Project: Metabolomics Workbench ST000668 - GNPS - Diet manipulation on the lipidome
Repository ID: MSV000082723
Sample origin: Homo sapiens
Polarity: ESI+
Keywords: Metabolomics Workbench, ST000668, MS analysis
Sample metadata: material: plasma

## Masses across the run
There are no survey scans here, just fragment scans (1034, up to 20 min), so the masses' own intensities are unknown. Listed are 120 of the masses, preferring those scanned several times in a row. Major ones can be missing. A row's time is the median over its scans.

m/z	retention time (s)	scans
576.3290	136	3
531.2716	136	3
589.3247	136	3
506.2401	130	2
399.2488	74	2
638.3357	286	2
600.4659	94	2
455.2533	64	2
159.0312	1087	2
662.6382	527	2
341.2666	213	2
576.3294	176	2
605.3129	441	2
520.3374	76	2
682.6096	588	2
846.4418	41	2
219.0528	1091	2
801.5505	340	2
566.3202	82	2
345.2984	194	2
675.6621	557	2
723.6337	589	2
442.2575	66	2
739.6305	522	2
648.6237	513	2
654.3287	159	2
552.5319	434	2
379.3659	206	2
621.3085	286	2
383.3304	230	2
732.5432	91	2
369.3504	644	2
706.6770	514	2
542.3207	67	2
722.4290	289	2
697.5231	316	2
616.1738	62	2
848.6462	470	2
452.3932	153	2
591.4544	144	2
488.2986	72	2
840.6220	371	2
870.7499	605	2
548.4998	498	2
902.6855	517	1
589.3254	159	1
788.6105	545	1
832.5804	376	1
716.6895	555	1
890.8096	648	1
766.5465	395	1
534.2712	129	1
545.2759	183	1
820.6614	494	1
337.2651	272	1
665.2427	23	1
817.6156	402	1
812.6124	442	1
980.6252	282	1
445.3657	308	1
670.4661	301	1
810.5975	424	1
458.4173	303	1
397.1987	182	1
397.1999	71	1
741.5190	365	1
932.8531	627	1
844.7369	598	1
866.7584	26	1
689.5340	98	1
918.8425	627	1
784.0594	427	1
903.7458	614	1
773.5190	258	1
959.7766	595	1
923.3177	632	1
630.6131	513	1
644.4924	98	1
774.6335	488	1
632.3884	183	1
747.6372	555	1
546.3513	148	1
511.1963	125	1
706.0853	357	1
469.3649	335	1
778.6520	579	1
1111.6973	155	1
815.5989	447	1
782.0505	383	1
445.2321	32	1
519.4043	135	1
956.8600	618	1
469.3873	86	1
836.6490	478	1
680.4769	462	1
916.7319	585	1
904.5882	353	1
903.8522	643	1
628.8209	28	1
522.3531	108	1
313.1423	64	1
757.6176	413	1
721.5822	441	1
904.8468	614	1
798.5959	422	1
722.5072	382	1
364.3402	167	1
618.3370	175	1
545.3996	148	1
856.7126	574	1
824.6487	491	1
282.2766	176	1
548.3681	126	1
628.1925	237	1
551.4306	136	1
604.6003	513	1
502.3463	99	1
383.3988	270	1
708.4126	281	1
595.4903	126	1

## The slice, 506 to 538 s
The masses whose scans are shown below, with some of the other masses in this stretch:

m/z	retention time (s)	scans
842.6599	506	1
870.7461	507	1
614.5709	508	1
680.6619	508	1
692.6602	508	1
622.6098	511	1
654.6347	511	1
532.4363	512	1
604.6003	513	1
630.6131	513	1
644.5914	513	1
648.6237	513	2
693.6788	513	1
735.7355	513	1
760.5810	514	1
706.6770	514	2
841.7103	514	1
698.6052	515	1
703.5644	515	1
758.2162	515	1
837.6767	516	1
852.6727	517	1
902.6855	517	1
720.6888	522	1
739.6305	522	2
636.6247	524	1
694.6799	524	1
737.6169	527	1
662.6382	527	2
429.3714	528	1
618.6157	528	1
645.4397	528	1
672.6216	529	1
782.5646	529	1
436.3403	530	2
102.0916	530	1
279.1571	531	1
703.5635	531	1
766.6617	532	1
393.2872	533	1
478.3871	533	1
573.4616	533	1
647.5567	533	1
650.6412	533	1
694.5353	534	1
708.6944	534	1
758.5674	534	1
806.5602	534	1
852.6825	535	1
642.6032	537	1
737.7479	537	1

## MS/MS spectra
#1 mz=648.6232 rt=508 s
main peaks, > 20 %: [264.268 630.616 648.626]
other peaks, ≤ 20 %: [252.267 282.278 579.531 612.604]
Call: Level 3: Cer 18:1;O2/24:1 | C42H81NO3 | [M+H]+.
Peaks: 648.626: C42H82NO3+ precursor; 630.616: C42H80NO2+; 612.604: C42H78NO+; 282.278: C18H36NO+; 264.268: C18H34N+

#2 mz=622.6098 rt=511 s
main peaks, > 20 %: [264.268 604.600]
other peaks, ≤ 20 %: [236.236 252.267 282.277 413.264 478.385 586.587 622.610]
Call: The fragments point to ceramide: Cer 18:1;O2/22:0, C40H79NO3, [M+H]+.
Peaks: 622.610: C40H80NO3+ precursor; 604.600: C40H78NO2+; 586.587: C40H76NO+; 282.277: C18H36NO+; 264.268: C18H34N+; 236.236: C16H30N+

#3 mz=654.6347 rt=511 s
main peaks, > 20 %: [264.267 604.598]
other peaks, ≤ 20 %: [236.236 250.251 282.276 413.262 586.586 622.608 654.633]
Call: Tentative composition C41H84NO4+.
Peaks: 654.633: C41H84NO4+ precursor; 622.608: C40H80NO3+; 604.598: C40H78NO2+; 586.586: C40H76NO+; 282.276: C18H36NO+; 264.267: C18H34N+; 236.236: C16H30N+

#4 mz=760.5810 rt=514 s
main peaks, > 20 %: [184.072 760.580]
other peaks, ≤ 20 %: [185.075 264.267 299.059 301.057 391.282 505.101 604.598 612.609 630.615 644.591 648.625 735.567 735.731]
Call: PC 34:1, C42H82NO8P, [M+H]+; phosphatidylcholine by its class-specific fragments.
Peaks: 760.580: C42H83NO8P+ precursor; 604.598: C40H78NO2+; 391.282: C24H39O4+; 264.267: C18H34N+; 184.072: C5H15NO4P+

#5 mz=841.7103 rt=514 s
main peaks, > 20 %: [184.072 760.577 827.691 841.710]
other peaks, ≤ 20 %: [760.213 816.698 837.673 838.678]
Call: [M+H]+ of SM 44:2;O2, C49H97N2O6P.
Peaks: 841.710: C49H98N2O6P+ precursor; 827.691: C48H96N2O6P+; 184.072: C5H15NO4P+

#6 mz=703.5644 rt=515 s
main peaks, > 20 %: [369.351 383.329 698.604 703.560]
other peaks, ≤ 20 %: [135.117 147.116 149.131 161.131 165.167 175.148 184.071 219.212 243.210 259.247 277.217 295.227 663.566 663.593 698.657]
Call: Tentative composition C45H76NaO4+.
Peaks: 703.560: C45H76NaO4+ precursor; 369.351: C27H45+; 295.227: C18H31O3+; 277.217: C18H29O2+; 243.210: C18H27+; 175.148: C13H19+; 161.131: C12H17+; 147.116: C11H15+; 135.117: C10H15+

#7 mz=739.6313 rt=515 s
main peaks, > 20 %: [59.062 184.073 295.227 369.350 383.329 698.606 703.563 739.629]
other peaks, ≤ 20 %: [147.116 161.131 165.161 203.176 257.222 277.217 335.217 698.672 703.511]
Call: Tentative composition C47H83N2O4+. This ion alone may not settle the call.
Peaks: 739.629: C47H83N2O4+ precursor; 698.606: C45H80NO4+; 383.329: C27H43O+; 369.350: C27H45+; 295.227: C18H31O3+; 277.217: C18H29O2+; 203.176: C10H23N2O2+; 147.116: C11H15+

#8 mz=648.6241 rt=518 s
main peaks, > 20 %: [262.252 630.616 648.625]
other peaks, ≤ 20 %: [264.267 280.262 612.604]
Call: Composition C42H82NO3+; not identified further. Likely class: Sphingolipids.
Peaks: 648.625: C42H82NO3+ precursor; 630.616: C42H80NO2+; 612.604: C42H78NO+; 264.267: C18H34N+; 262.252: C18H32N+

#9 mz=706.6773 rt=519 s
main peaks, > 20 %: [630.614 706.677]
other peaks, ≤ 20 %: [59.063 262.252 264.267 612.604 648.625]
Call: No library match. Ranked ion formulas (unconfirmed): C44H88N3O3+ 0.24.

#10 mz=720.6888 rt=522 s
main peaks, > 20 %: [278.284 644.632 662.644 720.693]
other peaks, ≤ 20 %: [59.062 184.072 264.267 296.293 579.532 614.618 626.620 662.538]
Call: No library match. Ranked ion formulas (unconfirmed): C46H90NO4+ 0.38.

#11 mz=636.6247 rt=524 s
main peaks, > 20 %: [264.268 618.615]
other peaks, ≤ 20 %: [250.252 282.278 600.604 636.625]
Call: ceramide; Cer 18:1;O2/23:0; C41H81NO3; [M+H]+.
Peaks: 636.625: C41H82NO3+ precursor; 618.615: C41H80NO2+; 600.604: C41H78NO+; 282.278: C18H36NO+; 264.268: C18H34N+

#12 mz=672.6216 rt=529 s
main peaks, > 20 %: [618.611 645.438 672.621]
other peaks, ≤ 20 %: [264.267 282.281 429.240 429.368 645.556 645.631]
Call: Tentative composition C42H83NNaO3+. A better scan would help confirm this.

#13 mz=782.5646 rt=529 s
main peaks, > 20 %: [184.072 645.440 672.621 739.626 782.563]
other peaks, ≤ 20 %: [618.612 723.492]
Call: Tentative composition C44H81NO8P+. Some main peaks are unassigned, so the spectrum may be mixed.

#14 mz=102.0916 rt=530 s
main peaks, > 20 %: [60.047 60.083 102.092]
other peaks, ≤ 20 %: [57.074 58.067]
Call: Tentative composition C5H12NO+.

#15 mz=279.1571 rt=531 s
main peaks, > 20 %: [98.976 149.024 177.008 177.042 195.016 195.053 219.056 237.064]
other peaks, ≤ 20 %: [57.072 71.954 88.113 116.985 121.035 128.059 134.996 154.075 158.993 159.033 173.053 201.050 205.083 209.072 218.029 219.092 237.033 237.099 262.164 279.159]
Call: Likely formula C16H22O4 ([M+H]+, ion C16H23O4+). Some main peaks are unassigned, so the spectrum may be mixed.

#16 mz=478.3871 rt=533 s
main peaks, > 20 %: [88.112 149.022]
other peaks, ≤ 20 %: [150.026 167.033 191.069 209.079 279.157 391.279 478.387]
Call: Tentative composition C29H52NO4+.
Peaks: 478.387: C29H52NO4+ precursor; 279.157: C16H23O4+; 209.079: C11H13O4+; 167.033: C8H7O4+; 149.022: C8H5O3+; 88.112: C5H14N+

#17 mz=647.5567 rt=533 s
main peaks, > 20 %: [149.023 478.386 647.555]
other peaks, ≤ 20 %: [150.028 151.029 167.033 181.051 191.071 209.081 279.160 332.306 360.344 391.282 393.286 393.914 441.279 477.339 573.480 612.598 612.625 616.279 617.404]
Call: Composition C39H76NaO5+; not identified further. This ion alone may not settle the call.

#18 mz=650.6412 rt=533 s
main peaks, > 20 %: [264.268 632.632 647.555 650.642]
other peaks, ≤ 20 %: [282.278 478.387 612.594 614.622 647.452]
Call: Level 3: Cer 18:1;O2/24:0 | C42H83NO3 | [M+H]+.
Peaks: 650.642: C42H84NO3+ precursor; 632.632: C42H82NO2+; 614.622: C42H80NO+; 282.278: C18H36NO+; 264.268: C18H34N+

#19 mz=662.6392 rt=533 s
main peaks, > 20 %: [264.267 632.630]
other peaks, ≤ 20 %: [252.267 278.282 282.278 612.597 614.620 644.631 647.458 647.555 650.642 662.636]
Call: Lipid: Cer 18:1;O2/25:1 (C43H83NO3, [M+H]+).
Peaks: 662.636: C43H84NO3+ precursor; 644.631: C43H82NO2+; 632.630: C42H82NO2+; 614.620: C42H80NO+; 282.278: C18H36NO+; 264.267: C18H34N+

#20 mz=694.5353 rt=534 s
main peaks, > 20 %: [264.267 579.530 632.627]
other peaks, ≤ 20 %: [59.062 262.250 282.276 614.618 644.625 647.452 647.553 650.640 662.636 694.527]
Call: Composition C37H77NO8P+; not identified further. A better scan would help confirm this. Some main peaks are unassigned, so the spectrum may be mixed.

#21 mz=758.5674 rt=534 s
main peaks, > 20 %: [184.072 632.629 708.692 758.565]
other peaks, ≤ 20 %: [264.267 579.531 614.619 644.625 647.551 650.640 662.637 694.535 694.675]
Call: PC 34:2, C42H80NO8P, [M+H]+; phosphatidylcholine by its class-specific fragments.
Peaks: 758.565: C42H81NO8P+ precursor; 647.551: C41H76O3P+; 579.531: C37H71O4+; 264.267: C18H34N+; 184.072: C5H15NO4P+

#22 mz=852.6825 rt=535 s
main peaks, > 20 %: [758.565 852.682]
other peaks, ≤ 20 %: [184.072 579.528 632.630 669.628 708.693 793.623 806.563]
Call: Level 3: PC O-42:4 | C50H94NO7P | [M+H]+.
Peaks: 852.682: C50H95NO7P+ precursor; 632.630: C42H82NO2+; 184.072: C5H15NO4P+

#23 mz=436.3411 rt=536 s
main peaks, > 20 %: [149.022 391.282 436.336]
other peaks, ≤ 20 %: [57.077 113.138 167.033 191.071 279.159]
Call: Likely formula C26H42O4 ([M+NH4]+, ion C26H46NO4+). Likely class: Benzene and substituted derivatives. A better scan would help confirm this.
Peaks: 436.336: C26H46NO4+ precursor; 391.282: C24H39O4+; 279.159: C16H23O4+; 167.033: C8H7O4+; 149.022: C8H5O3+

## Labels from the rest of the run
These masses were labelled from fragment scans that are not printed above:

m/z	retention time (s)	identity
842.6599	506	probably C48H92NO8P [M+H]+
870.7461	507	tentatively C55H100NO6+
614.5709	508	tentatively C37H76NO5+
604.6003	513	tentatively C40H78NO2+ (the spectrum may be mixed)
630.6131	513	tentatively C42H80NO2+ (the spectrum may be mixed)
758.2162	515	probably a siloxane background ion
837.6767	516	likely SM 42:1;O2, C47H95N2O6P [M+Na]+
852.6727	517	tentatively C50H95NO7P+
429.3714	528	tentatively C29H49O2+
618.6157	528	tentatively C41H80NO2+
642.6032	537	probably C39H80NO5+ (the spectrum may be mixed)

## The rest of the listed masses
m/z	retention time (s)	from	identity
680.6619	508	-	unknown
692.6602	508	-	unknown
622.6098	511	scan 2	Cer 18:1;O2/22:0, C40H79NO3 [M+H]+
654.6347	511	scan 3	tentatively C41H84NO4+
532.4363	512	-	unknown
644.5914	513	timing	probably [M+Na]+ of the molecule that gives 622.6098 (Cer 18:1;O2/22:0)
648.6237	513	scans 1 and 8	Cer 18:1;O2/24:1, C42H81NO3 [M+H]+
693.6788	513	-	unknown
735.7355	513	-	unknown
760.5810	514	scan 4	PC 34:1, C42H82NO8P [M+H]+
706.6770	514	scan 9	unknown
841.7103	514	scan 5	SM 44:2;O2, C49H97N2O6P [M+H]+
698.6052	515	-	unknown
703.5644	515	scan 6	tentatively C45H76NaO4+
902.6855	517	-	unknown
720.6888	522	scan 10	unknown
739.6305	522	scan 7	tentatively C47H83N2O4+
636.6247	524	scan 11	Cer 18:1;O2/23:0, C41H81NO3 [M+H]+
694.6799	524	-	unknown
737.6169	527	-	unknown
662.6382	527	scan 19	Cer 18:1;O2/25:1, C43H83NO3 [M+H]+
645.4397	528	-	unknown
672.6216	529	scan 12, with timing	probably [M+Na]+ of the molecule that gives 650.6412 (Cer 18:1;O2/24:0)
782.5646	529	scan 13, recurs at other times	tentatively C44H81NO8P+ (the spectrum may be mixed) (perhaps background, or a peak's tail)
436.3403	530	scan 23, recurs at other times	probably C26H42O4 [M+NH4]+ (perhaps background, or a peak's tail)
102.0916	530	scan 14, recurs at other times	tentatively C5H12NO+ (perhaps background, or a peak's tail)
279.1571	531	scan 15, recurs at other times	probably C16H22O4 [M+H]+ (the spectrum may be mixed) (perhaps background, or a peak's tail)
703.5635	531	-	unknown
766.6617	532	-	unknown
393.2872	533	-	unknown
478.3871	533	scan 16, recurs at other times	tentatively C29H52NO4+ (perhaps background, or a peak's tail)
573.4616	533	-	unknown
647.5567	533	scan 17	probably C39H76NaO5+
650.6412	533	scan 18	Cer 18:1;O2/24:0, C42H83NO3 [M+H]+
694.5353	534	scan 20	probably C37H77NO8P+ (the spectrum may be mixed)
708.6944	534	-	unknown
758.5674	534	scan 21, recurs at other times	PC 34:2, C42H80NO8P [M+H]+ (perhaps background, or a peak's tail)
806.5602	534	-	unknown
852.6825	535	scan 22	PC O-42:4, C50H94NO7P [M+H]+
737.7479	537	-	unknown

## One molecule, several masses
- At 511 s, 2 masses probably come from one molecule, Cer 18:1;O2/22:0 (C40H79NO3): 622.6098 [M+H]+ and 644.5914 [M+Na]+.
- At 533 s, 2 masses probably come from one molecule, Cer 18:1;O2/24:0 (C42H83NO3): 650.6412 [M+H]+ and 672.6216 [M+Na]+.